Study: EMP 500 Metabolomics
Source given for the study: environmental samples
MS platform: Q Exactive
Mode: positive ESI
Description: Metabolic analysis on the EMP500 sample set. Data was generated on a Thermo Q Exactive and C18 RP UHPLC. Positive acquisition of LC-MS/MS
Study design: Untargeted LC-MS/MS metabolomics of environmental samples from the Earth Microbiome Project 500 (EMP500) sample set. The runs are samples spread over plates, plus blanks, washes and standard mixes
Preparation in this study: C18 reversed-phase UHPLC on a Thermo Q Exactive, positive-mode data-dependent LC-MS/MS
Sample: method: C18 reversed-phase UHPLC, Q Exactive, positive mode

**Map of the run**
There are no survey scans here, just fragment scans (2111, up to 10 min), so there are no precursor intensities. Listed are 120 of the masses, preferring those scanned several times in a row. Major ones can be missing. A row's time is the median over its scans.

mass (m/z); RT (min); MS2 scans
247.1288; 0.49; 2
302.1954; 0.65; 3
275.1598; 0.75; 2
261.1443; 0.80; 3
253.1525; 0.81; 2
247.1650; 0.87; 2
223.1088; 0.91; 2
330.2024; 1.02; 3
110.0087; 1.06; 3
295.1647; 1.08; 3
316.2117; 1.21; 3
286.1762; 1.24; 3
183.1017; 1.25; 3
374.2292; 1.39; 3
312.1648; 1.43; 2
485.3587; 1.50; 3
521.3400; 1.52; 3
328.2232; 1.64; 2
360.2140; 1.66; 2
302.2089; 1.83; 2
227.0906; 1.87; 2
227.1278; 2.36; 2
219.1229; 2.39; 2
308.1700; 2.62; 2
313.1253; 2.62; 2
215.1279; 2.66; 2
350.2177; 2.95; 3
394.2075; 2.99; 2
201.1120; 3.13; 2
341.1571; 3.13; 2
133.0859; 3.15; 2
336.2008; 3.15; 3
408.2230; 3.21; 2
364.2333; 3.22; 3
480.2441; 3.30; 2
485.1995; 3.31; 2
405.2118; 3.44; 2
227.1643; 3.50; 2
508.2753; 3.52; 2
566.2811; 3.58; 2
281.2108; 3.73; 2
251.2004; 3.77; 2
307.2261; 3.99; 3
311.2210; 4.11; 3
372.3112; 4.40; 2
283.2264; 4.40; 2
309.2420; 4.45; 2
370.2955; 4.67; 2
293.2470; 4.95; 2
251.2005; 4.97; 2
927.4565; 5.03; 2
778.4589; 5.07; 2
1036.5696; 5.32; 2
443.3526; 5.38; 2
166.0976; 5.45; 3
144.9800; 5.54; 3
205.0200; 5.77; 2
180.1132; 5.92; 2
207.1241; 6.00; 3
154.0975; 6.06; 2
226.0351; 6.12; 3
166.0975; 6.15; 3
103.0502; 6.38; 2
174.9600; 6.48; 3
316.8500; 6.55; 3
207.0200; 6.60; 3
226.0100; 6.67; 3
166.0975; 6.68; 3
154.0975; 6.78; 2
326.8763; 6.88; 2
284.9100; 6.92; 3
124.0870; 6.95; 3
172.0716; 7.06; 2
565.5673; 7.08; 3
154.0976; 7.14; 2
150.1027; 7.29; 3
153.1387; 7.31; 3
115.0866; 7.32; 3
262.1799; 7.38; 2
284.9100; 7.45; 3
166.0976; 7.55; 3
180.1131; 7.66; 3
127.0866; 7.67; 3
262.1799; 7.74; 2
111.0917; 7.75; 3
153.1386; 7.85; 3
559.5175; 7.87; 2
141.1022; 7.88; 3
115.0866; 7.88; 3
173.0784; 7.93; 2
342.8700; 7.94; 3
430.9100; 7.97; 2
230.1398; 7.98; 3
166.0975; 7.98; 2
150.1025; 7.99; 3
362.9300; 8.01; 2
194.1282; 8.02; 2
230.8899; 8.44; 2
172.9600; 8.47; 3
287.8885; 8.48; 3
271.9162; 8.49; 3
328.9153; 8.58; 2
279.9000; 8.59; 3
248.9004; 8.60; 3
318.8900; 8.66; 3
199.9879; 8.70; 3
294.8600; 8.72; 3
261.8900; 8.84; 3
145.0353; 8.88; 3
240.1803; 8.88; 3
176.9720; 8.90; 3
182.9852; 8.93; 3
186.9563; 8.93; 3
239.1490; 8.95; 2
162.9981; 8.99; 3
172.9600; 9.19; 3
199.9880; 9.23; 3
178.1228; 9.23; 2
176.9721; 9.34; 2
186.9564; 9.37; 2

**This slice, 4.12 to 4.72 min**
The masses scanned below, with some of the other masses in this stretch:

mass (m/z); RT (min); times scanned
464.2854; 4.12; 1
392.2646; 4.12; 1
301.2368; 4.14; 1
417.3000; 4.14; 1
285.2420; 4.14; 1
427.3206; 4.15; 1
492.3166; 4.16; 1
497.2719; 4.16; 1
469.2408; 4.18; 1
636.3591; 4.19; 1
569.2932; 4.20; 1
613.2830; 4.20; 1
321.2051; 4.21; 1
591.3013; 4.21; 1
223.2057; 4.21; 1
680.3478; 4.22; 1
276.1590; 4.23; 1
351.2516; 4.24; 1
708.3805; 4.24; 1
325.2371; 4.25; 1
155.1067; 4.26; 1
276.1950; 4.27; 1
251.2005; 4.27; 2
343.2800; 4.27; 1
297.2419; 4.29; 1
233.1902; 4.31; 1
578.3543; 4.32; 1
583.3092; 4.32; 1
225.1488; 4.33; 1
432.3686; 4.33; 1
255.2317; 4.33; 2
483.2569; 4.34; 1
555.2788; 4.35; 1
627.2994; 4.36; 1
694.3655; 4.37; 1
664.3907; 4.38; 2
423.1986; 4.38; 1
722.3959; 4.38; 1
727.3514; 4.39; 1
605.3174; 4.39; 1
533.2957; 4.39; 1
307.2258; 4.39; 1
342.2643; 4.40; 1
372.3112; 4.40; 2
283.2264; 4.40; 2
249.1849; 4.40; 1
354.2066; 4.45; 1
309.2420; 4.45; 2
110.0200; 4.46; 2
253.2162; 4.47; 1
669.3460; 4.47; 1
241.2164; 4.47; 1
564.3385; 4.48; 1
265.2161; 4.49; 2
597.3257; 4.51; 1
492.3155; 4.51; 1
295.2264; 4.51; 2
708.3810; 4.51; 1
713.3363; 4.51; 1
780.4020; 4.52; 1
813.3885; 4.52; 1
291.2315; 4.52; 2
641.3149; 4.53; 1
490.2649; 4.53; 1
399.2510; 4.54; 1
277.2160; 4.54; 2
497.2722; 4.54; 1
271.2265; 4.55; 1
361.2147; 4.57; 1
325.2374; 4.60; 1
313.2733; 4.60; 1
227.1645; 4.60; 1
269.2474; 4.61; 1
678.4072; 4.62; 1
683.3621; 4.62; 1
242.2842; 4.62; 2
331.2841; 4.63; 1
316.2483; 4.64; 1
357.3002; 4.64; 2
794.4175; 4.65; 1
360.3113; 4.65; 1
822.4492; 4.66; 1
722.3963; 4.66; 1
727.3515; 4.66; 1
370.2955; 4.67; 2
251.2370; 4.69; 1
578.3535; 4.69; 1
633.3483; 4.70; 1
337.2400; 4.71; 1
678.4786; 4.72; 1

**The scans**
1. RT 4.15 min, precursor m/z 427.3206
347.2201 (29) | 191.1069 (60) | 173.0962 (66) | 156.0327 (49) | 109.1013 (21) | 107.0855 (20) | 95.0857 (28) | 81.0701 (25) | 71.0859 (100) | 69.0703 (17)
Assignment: Tentative composition C28H43O3+. Possibly formed in the source. (p = 0.87).
Peak assignments: 69.0703 C5H9+; 71.0859 C5H11+; 81.0701 C6H9+; 95.0857 C7H11+; 107.0855 C8H11+; 109.1013 C8H13+; 173.0962 C12H13O+; 191.1069 C12H15O2+

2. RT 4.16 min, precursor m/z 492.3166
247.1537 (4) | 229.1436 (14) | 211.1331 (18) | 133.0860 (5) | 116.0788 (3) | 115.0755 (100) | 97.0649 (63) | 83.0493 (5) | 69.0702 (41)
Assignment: Likely formula C24H42O9 ([M+NH4]+, ion C24H46NO9+). (p = 0.96).
Peak assignments: 69.0702 C5H9+; 83.0493 C5H7O+; 97.0649 C6H9O+; 115.0755 C6H11O2+; 133.0860 C6H13O3+; 211.1331 C12H19O3+; 229.1436 C12H21O4+; 247.1537 C12H23O5+

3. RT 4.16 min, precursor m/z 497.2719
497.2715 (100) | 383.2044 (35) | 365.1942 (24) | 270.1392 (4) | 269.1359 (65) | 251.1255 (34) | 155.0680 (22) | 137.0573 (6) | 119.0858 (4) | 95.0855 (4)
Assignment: Appears at about the same time as scan 2, and together they fit one molecule, C24H42O9, as [M+NH4]+ there and [M+Na]+ here. The ion is then C24H42NaO9+.
Peak assignments: 95.0855 C7H11+; 119.0858 C9H11+; 137.0573 C6H10NaO2+; 155.0680 C6H12NaO3+; 251.1255 C12H20NaO4+; 269.1359 C12H22NaO5+; 365.1942 C18H30NaO6+ (loss of C6H12O3); 497.2715 precursor

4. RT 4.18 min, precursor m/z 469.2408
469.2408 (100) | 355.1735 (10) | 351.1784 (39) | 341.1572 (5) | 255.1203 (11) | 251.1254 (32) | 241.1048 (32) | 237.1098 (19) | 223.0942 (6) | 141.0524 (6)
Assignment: Likely formula C22H38O9 ([M+Na]+, ion C22H38NaO9+). (p = 0.99).
Peak assignments: 141.0524 C5H10NaO3+; 223.0942 C10H16NaO4+; 237.1098 C11H18NaO4+; 241.1048 C10H18NaO5+; 251.1254 C12H20NaO4+; 255.1203 C11H20NaO5+; 341.1572 C15H26NaO7+ (loss of C7H12O2); 469.2408 precursor

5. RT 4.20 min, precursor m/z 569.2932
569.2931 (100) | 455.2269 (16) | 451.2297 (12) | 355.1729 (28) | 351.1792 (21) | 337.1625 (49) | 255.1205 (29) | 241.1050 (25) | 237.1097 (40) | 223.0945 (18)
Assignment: Likely formula C27H46O11 ([M+Na]+, ion C27H46NaO11+). (p = 0.96).
Peak assignments: 223.0945 C10H16NaO4+; 237.1097 C11H18NaO4+; 241.1050 C10H18NaO5+; 255.1205 C11H20NaO5+; 337.1625 C16H26NaO6+; 355.1729 C16H28NaO7+; 451.2297 C22H36NaO8+ (loss of C5H10O3); 569.2931 precursor

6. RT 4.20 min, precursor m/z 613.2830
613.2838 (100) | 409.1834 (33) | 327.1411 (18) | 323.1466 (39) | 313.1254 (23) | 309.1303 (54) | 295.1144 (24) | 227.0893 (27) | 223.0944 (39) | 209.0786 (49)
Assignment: Likely formula C28H46O13 ([M+Na]+, ion C28H46NaO13+). (p = 0.93).
Peak assignments: 209.0786 C9H14NaO4+; 223.0944 C10H16NaO4+; 227.0893 C9H16NaO5+; 295.1144 C13H20NaO6+; 309.1303 C14H22NaO6+; 313.1254 C13H22NaO7+; 323.1466 C15H24NaO6+; 327.1411 C14H24NaO7+; 409.1834 C19H30NaO8+; 613.2838 precursor

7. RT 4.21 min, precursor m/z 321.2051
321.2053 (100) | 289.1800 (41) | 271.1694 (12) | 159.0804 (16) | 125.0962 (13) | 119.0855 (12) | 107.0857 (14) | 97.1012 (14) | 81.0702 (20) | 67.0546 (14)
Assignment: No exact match. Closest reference: FA 18:3;O2 ([M+H-H2O]+ 293.2111), shifted by +27.9949 (+CO). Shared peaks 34, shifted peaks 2. Ion formula C19H29O4+. Treat the relationship as a lead only.
Peak assignments: 67.0546 C5H7+; 81.0702 C6H9+; 97.1012 C7H13+; 107.0857 C8H11+; 119.0855 C9H11+; 125.0962 C8H13O+ (loss of C11H16O3); 159.0804 C11H11O+ (loss of C8H18O3); 321.2053 precursor

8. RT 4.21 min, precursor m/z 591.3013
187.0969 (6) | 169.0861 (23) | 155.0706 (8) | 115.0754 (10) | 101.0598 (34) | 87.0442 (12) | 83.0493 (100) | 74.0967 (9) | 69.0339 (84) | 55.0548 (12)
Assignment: Elutes with scan 6, and together they fit one molecule, C28H46O13, as [M+Na]+ there and [M+H]+ here. The ion is then C28H47O13+.
Peak assignments: 55.0548 C4H7+; 69.0339 C4H5O+; 83.0493 C5H7O+; 87.0442 C4H7O2+; 101.0598 C5H9O2+; 115.0754 C6H11O2+; 155.0706 C8H11O3+; 169.0861 C9H13O3+; 187.0969 C9H15O4+

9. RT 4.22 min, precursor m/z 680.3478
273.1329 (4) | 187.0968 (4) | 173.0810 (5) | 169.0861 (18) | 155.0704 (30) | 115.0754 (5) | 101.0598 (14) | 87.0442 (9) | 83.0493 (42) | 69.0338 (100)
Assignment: Likely formula C31H50O15 ([M+NH4]+, ion C31H54NO15+). (p = 0.98).
Peak assignments: 69.0338 C4H5O+; 83.0493 C5H7O+; 87.0442 C4H7O2+; 101.0598 C5H9O2+; 115.0754 C6H11O2+; 155.0704 C8H11O3+; 169.0861 C9H13O3+; 173.0810 C8H13O4+

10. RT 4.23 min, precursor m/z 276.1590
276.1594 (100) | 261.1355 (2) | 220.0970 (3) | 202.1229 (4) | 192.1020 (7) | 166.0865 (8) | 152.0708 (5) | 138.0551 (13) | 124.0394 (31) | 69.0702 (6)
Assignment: The ion is C16H22NO3+. (p = 0.99).
Peak assignments: 69.0702 C5H9+; 124.0394 C6H6NO2+ (loss of C10H16O); 138.0551 C7H8NO2+ (loss of C9H14O); 152.0708 C8H10NO2+ (loss of C8H12O); 166.0865 C9H12NO2+ (loss of C7H10O); 192.1020 C11H14NO2+ (loss of C5H8O); 202.1229 C13H16NO+ (loss of C3H6O2); 220.0970 C12H14NO3+ (loss of C4H8); 276.1594 precursor

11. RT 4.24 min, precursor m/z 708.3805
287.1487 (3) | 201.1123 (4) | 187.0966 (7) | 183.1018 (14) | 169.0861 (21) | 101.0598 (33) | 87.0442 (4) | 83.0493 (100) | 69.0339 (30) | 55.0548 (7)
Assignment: Likely formula C33H54O15 ([M+NH4]+, ion C33H58NO15+). (p = 0.98).
Peak assignments: 55.0548 C4H7+; 69.0339 C4H5O+; 83.0493 C5H7O+; 87.0442 C4H7O2+; 101.0598 C5H9O2+; 169.0861 C9H13O3+; 183.1018 C10H15O3+; 187.0966 C9H15O4+

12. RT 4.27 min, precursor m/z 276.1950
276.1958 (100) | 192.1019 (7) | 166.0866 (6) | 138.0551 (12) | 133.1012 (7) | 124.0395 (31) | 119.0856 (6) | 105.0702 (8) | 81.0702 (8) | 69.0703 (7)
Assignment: Likely formula C17H25NO2 ([M+H]+, ion C17H26NO2+). (p = 0.93).
Peak assignments: 69.0703 C5H9+; 81.0702 C6H9+ (loss of C11H17NO2); 105.0702 C8H9+ (loss of C9H17NO2); 119.0856 C9H11+ (loss of C8H15NO2); 124.0395 C6H6NO2+ (loss of C11H20); 133.1012 C10H13+ (loss of C7H13NO2); 138.0551 C7H8NO2+ (loss of C10H18); 166.0866 C9H12NO2+ (loss of C8H14); 192.1019 C11H14NO2+ (loss of C6H12); 276.1958 precursor
Candidates for C17H25NO2 [M+H]+, with the chance of each: CCC1Oc2cc[nH]c(=O)c2C2C(C)CC(C)CC12C (10%); CC1CC(C)C2c3c(ccn(O)c3=O)CC(C)C2(C)C1 (8%); CCC1C2c3c(cc[nH]c3=O)OC1(C)CC(C)CC2C (6%); other (76%)

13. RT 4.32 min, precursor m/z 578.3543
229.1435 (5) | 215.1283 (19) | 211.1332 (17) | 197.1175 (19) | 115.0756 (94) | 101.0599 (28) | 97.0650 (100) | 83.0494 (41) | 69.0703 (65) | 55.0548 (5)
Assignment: Likely formula C28H48O11 ([M+NH4]+, ion C28H52NO11+). (p = 0.96). Likely class: Carboxylic acids and derivatives.
Peak assignments: 55.0548 C4H7+; 69.0703 C5H9+; 83.0494 C5H7O+; 97.0650 C6H9O+; 101.0599 C5H9O2+; 115.0756 C6H11O2+; 197.1175 C11H17O3+; 211.1332 C12H19O3+; 215.1283 C11H19O4+; 229.1435 C12H21O4+

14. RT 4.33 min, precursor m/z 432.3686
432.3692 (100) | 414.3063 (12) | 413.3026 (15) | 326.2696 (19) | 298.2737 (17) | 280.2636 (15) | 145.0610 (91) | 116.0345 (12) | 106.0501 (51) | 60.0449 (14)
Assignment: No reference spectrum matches. Formula: undetermined. Low-mass fragments fit 116.0345 C4H6NO3+, 106.0501 C3H8NO3+, 60.0449 C2H6NO+.

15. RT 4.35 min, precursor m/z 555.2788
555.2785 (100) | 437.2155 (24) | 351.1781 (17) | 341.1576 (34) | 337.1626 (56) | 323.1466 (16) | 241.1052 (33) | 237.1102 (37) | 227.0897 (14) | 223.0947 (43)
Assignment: Likely formula C26H44O11 ([M+Na]+, ion C26H44NaO11+). (p = 0.96).
Peak assignments: 223.0947 C10H16NaO4+; 227.0897 C9H16NaO5+; 237.1102 C11H18NaO4+; 241.1052 C10H18NaO5+; 323.1466 C15H24NaO6+; 337.1626 C16H26NaO6+; 351.1781 C17H28NaO6+; 555.2785 precursor

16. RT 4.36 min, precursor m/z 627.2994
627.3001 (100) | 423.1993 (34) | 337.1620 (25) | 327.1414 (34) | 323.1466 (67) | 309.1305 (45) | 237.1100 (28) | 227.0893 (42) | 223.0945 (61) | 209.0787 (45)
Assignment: Likely formula C29H48O13 ([M+Na]+, ion C29H48NaO13+). (p = 0.91).
Peak assignments: 209.0787 C9H14NaO4+; 223.0945 C10H16NaO4+; 227.0893 C9H16NaO5+; 237.1100 C11H18NaO4+; 309.1305 C14H22NaO6+; 323.1466 C15H24NaO6+; 327.1414 C14H24NaO7+; 337.1620 C16H26NaO6+; 627.3001 precursor

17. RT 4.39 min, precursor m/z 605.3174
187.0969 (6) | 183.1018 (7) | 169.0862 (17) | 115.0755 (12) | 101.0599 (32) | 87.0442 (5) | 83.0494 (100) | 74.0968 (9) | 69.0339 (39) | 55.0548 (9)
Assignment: Elutes with scan 16, and together they fit one molecule, C29H48O13, as [M+Na]+ there and [M+H]+ here. The ion is then C29H49O13+.
Peak assignments: 55.0548 C4H7+; 69.0339 C4H5O+; 83.0494 C5H7O+; 87.0442 C4H7O2+; 101.0599 C5H9O2+; 115.0755 C6H11O2+; 169.0862 C9H13O3+; 183.1018 C10H15O3+; 187.0969 C9H15O4+

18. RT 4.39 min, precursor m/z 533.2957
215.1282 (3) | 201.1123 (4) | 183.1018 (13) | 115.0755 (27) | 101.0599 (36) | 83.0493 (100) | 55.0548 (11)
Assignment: Elutes with scan 15, and the two masses fit one molecule, C26H44O11, as [M+Na]+ there and [M+H]+ here. The ion is then C26H45O11+.
Peak assignments: 55.0548 C4H7+; 83.0493 C5H7O+; 101.0599 C5H9O2+; 115.0755 C6H11O2+; 183.1018 C10H15O3+; 201.1123 C10H17O4+

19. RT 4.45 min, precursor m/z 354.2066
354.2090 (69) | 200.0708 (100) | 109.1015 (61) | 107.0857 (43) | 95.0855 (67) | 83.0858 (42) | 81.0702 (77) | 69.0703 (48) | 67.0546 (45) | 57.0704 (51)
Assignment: The ion is C22H28NO3+. (p = 0.99).
Peak assignments: 57.0704 C4H9+; 67.0546 C5H7+; 69.0703 C5H9+; 81.0702 C6H9+; 83.0858 C6H11+; 95.0855 C7H11+; 107.0857 C8H11+; 109.1015 C8H13+; 200.0708 C12H10NO2+ (loss of C10H18O); 354.2090 precursor

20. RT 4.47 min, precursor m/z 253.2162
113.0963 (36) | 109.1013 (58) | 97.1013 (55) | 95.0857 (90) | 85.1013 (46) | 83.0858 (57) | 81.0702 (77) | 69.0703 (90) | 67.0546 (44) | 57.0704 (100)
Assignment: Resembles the [M+H]+ spectrum of FA 18:1 (m/z 283.2632); the precursor differs by -C2H6. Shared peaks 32, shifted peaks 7. Ion C16H29O2+, neutral C16H28O2.
Peak assignments: 57.0704 C4H9+ (loss of C12H20O2); 67.0546 C5H7+ (loss of C11H22O2); 69.0703 C5H9+ (loss of C11H20O2); 81.0702 C6H9+ (loss of C10H20O2); 83.0858 C6H11+ (loss of C10H18O2); 85.1013 C6H13+ (loss of C10H16O2); 95.0857 C7H11+ (loss of C9H18O2); 97.1013 C7H13+ (loss of C9H16O2); 109.1013 C8H13+ (loss of C8H16O2); 113.0963 C7H13O+ (loss of C9H16O)

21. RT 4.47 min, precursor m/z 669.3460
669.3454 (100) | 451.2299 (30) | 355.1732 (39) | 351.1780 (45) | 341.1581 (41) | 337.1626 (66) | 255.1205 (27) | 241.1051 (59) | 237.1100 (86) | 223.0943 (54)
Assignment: Likely formula C32H54O13 ([M+Na]+, ion C32H54NaO13+). (p = 0.93).
Peak assignments: 223.0943 C10H16NaO4+; 237.1100 C11H18NaO4+; 241.1051 C10H18NaO5+; 255.1205 C11H20NaO5+; 337.1626 C16H26NaO6+; 351.1780 C17H28NaO6+; 451.2299 C22H36NaO8+; 669.3454 precursor

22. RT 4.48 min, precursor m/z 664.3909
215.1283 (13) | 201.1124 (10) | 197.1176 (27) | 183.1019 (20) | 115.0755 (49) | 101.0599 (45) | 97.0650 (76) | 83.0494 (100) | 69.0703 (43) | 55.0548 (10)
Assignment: Likely formula C32H54O13 ([M+NH4]+, ion C32H58NO13+). (p = 0.93).
Peak assignments: 55.0548 C4H7+; 69.0703 C5H9+; 83.0494 C5H7O+; 97.0650 C6H9O+; 101.0599 C5H9O2+; 115.0755 C6H11O2+; 183.1019 C10H15O3+; 197.1176 C11H17O3+; 201.1124 C10H17O4+; 215.1283 C11H19O4+

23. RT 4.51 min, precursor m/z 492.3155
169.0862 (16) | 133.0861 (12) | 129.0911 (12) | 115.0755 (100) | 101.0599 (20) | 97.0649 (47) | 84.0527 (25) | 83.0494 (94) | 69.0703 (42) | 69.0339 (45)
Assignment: Likely formula C24H42O9 ([M+NH4]+, ion C24H46NO9+). (p = 0.93).
Peak assignments: 69.0339 C4H5O+; 69.0703 C5H9+; 83.0494 C5H7O+; 97.0649 C6H9O+; 101.0599 C5H9O2+; 115.0755 C6H11O2+; 129.0911 C7H13O2+; 133.0861 C6H13O3+; 169.0862 C9H13O3+

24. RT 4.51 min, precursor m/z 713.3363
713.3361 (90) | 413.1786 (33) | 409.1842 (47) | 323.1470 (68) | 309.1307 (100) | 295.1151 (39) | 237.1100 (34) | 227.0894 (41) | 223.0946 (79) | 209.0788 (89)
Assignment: Likely formula C33H54O15 ([M+Na]+, ion C33H54NaO15+). This ion alone may not settle the call. (p = 0.92).
Peak assignments: 209.0788 C9H14NaO4+; 223.0946 C10H16NaO4+; 227.0894 C9H16NaO5+; 237.1100 C11H18NaO4+; 295.1151 C13H20NaO6+; 309.1307 C14H22NaO6+; 323.1470 C15H24NaO6+; 713.3361 precursor

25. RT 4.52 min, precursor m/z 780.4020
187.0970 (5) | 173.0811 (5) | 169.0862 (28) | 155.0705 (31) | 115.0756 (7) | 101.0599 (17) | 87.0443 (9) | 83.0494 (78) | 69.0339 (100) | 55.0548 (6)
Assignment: Likely formula C36H58O17 ([M+NH4]+, ion C36H62NO17+). (p = 0.94).
Peak assignments: 55.0548 C4H7+; 69.0339 C4H5O+; 83.0494 C5H7O+; 87.0443 C4H7O2+; 101.0599 C5H9O2+; 115.0756 C6H11O2+; 155.0705 C8H11O3+; 169.0862 C9H13O3+; 173.0811 C8H13O4+; 187.0970 C9H15O4+

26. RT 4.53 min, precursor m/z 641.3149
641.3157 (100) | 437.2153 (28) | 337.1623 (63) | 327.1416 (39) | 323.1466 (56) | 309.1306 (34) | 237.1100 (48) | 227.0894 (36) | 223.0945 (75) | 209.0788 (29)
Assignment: Likely formula C30H50O13 ([M+Na]+, ion C30H50NaO13+). (p = 0.95).
Peak assignments: 209.0788 C9H14NaO4+; 223.0945 C10H16NaO4+; 227.0894 C9H16NaO5+; 237.1100 C11H18NaO4+; 309.1306 C14H22NaO6+; 323.1466 C15H24NaO6+; 327.1416 C14H24NaO7+; 337.1623 C16H26NaO6+; 641.3157 precursor

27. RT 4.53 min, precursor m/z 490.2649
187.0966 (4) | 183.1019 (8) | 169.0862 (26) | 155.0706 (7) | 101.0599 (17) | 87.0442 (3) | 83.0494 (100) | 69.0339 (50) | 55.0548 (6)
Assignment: Likely formula C23H36O10 ([M+NH4]+, ion C23H40NO10+). (p = 0.87).
Peak assignments: 55.0548 C4H7+; 69.0339 C4H5O+; 83.0494 C5H7O+; 101.0599 C5H9O2+; 155.0706 C8H11O3+; 169.0862 C9H13O3+; 183.1019 C10H15O3+; 187.0966 C9H15O4+

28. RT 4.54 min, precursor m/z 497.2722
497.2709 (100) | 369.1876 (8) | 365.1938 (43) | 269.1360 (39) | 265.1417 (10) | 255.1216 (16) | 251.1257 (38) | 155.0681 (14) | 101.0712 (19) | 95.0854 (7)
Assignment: Elutes with scan 23, and the two masses fit one molecule, C24H42O9, as [M+NH4]+ there and [M+Na]+ here. That would make the ion C24H42NaO9+.
Peak assignments: 95.0854 C7H11+; 155.0681 C6H12NaO3+; 251.1257 C12H20NaO4+; 265.1417 C13H22NaO4+; 269.1360 C12H22NaO5+; 365.1938 C18H30NaO6+ (loss of C6H12O3); 369.1876 C17H30NaO7+ (loss of C7H12O2); 497.2709 precursor

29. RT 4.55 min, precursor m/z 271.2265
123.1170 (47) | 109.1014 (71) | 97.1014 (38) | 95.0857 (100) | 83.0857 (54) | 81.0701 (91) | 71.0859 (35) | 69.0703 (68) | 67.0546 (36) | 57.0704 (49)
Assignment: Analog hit: 8-hydroxy-8-(3-octyloxiran-2-yl)octanoic acid | CCCCCCCCC1OC1C(O)CCCCCCC(=O)O | [M+H-H2O]+ | delta -26.0157 | -C2H2. 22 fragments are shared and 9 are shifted. Ion formula C16H31O3+. The formula is firmer than the structure.
Peak assignments: 57.0704 C4H9+; 67.0546 C5H7+; 69.0703 C5H9+; 71.0859 C5H11+; 81.0701 C6H9+ (loss of C10H22O3); 83.0857 C6H11+ (loss of C10H20O3); 95.0857 C7H11+ (loss of C9H20O3); 97.1014 C7H13+ (loss of C9H18O3); 109.1014 C8H13+ (loss of C8H18O3); 123.1170 C9H15+ (loss of C7H16O3)

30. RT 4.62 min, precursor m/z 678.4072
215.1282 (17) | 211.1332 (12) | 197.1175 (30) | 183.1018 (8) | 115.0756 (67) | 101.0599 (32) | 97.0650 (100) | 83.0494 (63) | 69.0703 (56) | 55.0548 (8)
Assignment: Likely formula C33H56O13 ([M+NH4]+, ion C33H60NO13+). (p = 0.95).
Peak assignments: 55.0548 C4H7+; 69.0703 C5H9+; 83.0494 C5H7O+; 97.0650 C6H9O+; 101.0599 C5H9O2+; 115.0756 C6H11O2+; 183.1018 C10H15O3+; 197.1175 C11H17O3+; 211.1332 C12H19O3+; 215.1282 C11H19O4+

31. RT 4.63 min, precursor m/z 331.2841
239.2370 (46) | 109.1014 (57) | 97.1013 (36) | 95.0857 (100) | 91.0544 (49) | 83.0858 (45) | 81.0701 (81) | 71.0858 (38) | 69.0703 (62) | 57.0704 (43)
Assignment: Likely formula C19H38O4 ([M+H]+, ion C19H39O4+). (p = 0.99).
Peak assignments: 57.0704 C4H9+; 69.0703 C5H9+; 71.0858 C5H11+; 81.0701 C6H9+; 83.0858 C6H11+; 91.0544 C7H7+; 95.0857 C7H11+; 97.1013 C7H13+; 109.1014 C8H13+; 239.2370 C16H31O+ (loss of C3H8O3)

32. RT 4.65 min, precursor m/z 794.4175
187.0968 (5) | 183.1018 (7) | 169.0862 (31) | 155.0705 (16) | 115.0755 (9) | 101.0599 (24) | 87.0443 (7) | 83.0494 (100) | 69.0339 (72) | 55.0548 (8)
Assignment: Likely formula C37H60O17 ([M+NH4]+, ion C37H64NO17+). (p = 0.96).
Peak assignments: 55.0548 C4H7+; 69.0339 C4H5O+; 83.0494 C5H7O+; 87.0443 C4H7O2+; 101.0599 C5H9O2+; 115.0755 C6H11O2+; 155.0705 C8H11O3+; 169.0862 C9H13O3+; 183.1018 C10H15O3+; 187.0968 C9H15O4+

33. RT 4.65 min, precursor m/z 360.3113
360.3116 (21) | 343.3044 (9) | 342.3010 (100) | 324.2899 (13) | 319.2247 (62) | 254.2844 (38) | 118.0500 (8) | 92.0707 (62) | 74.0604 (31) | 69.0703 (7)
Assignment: Likely formula C20H41NO4 ([M+H]+, ion C20H42NO4+). (p = 0.97).
Peak assignments: 69.0703 C5H9+; 74.0604 C3H8NO+; 92.0707 C3H10NO2+; 118.0500 C4H8NO3+; 254.2844 C17H36N+ (loss of C3H6O4); 324.2899 C20H38NO2+ (loss of 2 H2O); 342.3010 C20H40NO3+ (loss of H2O); 360.3116 precursor

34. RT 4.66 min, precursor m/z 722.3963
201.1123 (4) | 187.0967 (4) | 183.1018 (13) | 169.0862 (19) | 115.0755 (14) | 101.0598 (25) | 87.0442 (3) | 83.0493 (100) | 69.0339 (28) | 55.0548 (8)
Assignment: Likely formula C34H56O15 ([M+NH4]+, ion C34H60NO15+). (p = 0.94). Likely class: Carboxylic acids and derivatives.
Peak assignments: 55.0548 C4H7+; 69.0339 C4H5O+; 83.0493 C5H7O+; 101.0598 C5H9O2+; 115.0755 C6H11O2+; 169.0862 C9H13O3+; 183.1018 C10H15O3+; 187.0967 C9H15O4+

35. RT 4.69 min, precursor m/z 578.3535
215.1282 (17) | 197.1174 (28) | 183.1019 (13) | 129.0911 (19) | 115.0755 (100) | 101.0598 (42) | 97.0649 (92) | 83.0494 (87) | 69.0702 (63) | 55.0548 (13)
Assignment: Likely formula C28H48O11 ([M+NH4]+, ion C28H52NO11+). (p = 0.96).
Peak assignments: 55.0548 C4H7+; 69.0702 C5H9+; 83.0494 C5H7O+; 97.0649 C6H9O+; 101.0598 C5H9O2+; 115.0755 C6H11O2+; 129.0911 C7H13O2+; 183.1019 C10H15O3+; 197.1174 C11H17O3+; 215.1282 C11H19O4+

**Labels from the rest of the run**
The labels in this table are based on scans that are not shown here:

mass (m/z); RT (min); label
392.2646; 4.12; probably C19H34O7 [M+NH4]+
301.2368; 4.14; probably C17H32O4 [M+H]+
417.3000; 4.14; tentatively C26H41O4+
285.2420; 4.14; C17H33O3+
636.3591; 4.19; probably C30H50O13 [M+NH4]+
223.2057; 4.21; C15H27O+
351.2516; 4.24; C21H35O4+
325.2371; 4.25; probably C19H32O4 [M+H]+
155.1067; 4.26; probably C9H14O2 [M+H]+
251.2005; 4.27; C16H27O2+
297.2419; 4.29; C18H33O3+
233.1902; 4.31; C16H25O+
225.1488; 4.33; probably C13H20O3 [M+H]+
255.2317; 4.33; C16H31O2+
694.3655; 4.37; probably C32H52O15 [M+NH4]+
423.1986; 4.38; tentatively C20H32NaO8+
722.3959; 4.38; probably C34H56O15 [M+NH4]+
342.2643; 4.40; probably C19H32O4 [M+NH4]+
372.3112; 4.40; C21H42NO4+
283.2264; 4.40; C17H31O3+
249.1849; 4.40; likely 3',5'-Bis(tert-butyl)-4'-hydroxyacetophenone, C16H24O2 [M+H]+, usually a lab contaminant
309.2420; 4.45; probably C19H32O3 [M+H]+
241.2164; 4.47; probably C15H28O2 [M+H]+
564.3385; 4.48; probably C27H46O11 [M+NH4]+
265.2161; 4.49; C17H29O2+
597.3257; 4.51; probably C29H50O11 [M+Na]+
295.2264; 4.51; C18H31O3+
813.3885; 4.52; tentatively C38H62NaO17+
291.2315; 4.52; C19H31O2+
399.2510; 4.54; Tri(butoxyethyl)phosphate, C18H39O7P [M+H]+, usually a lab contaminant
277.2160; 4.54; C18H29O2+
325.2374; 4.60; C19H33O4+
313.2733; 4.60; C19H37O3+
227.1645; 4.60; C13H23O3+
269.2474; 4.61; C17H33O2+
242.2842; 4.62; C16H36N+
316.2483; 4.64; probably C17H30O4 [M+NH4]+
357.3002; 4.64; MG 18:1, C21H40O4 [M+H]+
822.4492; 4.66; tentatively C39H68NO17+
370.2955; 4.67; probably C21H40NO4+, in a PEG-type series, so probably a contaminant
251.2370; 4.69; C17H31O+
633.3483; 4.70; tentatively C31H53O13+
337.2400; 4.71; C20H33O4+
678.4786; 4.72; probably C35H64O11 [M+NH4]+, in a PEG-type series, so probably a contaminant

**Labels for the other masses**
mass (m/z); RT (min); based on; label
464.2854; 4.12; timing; probably [M+NH4]+ of the molecule that gives 469.2408 (C22H38O9)
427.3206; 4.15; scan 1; tentatively C28H43O3+
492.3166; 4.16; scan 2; probably C24H42O9 [M+NH4]+
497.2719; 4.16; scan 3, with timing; probably [M+Na]+ of the molecule that gives 492.3166 (C24H42O9)
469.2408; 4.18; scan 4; probably C22H38O9 [M+Na]+
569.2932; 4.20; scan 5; probably C27H46O11 [M+Na]+
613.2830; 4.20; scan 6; probably C28H46O13 [M+Na]+
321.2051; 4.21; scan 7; C19H29O4+
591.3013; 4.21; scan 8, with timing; probably [M+H]+ of the molecule that gives 613.2830 (C28H46O13)
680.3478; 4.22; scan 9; probably C31H50O15 [M+NH4]+
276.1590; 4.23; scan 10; C16H22NO3+
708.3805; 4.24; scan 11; probably C33H54O15 [M+NH4]+
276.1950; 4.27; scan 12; probably C17H25NO2 [M+H]+
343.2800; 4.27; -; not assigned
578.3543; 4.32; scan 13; probably C28H48O11 [M+NH4]+
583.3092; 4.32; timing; probably [M+Na]+ of the molecule that gives 578.3543 (C28H48O11)
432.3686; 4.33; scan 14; not assigned
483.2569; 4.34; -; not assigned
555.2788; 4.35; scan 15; probably C26H44O11 [M+Na]+
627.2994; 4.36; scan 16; probably C29H48O13 [M+Na]+
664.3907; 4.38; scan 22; probably C32H54O13 [M+NH4]+
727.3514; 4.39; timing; probably [M+Na]+ of the molecule that gives 722.3959 (C34H56O15)
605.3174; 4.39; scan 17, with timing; probably [M+H]+ of the molecule that gives 627.2994 (C29H48O13)
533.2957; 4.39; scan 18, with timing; probably [M+H]+ of the molecule that gives 555.2788 (C26H44O11)
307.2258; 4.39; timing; probably [M+H-H2O]+ of the molecule that gives 342.2643 (C19H32O4)
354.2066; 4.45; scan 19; C22H28NO3+
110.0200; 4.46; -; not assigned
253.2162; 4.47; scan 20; probably C16H28O2 [M+H]+
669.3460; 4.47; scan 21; probably C32H54O13 [M+Na]+
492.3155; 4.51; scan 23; probably C24H42O9 [M+NH4]+
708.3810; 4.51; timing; probably [M+NH4]+ of the molecule that gives 713.3363 (C33H54O15)
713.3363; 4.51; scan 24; probably C33H54O15 [M+Na]+
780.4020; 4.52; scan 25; probably C36H58O17 [M+NH4]+
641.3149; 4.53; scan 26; probably C30H50O13 [M+Na]+
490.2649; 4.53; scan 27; probably C23H36O10 [M+NH4]+
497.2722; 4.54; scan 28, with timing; probably [M+Na]+ of the molecule that gives 492.3155 (C24H42O9)
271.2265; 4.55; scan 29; C16H31O3+
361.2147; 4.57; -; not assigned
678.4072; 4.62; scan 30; probably C33H56O13 [M+NH4]+
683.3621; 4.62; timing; probably [M+Na]+ of the molecule that gives 678.4072 (C33H56O13)
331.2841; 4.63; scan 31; probably C19H38O4 [M+H]+
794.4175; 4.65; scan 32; probably C37H60O17 [M+NH4]+
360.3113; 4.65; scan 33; probably C20H41NO4 [M+H]+
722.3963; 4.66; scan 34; probably C34H56O15 [M+NH4]+
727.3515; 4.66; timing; probably [M+Na]+ of the molecule that gives 722.3963 (C34H56O15)
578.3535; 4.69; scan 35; probably C28H48O11 [M+NH4]+

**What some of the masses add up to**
- At 4.16 min, 2 masses probably come from one molecule, C24H42O9: 492.3166 [M+NH4]+ and 497.2719 [M+Na]+.
- At 4.18 min, 2 masses probably come from one molecule, C22H38O9: 469.2408 [M+Na]+ and 464.2854 [M+NH4]+.
- At 4.20 min, 2 masses probably come from one molecule, C28H46O13: 613.2830 [M+Na]+ and 591.3013 [M+H]+.
- At 4.32 min, 2 masses probably come from one molecule, C28H48O11: 578.3543 [M+NH4]+ and 583.3092 [M+Na]+.
- At 4.35 min, 2 masses probably come from one molecule, C26H44O11: 555.2788 [M+Na]+ and 533.2957 [M+H]+.
- At 4.36 min, 2 masses probably come from one molecule, C29H48O13: 627.2994 [M+Na]+ and 605.3174 [M+H]+.
- At 4.38 min, 2 masses probably come from one molecule, C34H56O15: 722.3959 [M+NH4]+ and 727.3514 [M+Na]+.
- At 4.40 min, 2 masses probably come from one molecule, C19H32O4: 342.2643 [M+NH4]+ and 307.2258 [M+H-H2O]+.
- At 4.51 min, 2 masses probably come from one molecule, C24H42O9: 492.3155 [M+NH4]+ and 497.2722 [M+Na]+.
- At 4.51 min, 2 masses probably come from one molecule, C33H54O15: 713.3363 [M+Na]+ and 708.3810 [M+NH4]+.
- At 4.62 min, 2 masses probably come from one molecule, C33H56O13: 678.4072 [M+NH4]+ and 683.3621 [M+Na]+.
- At 4.66 min, 2 masses probably come from one molecule, C34H56O15: 722.3963 [M+NH4]+ and 727.3515 [M+Na]+.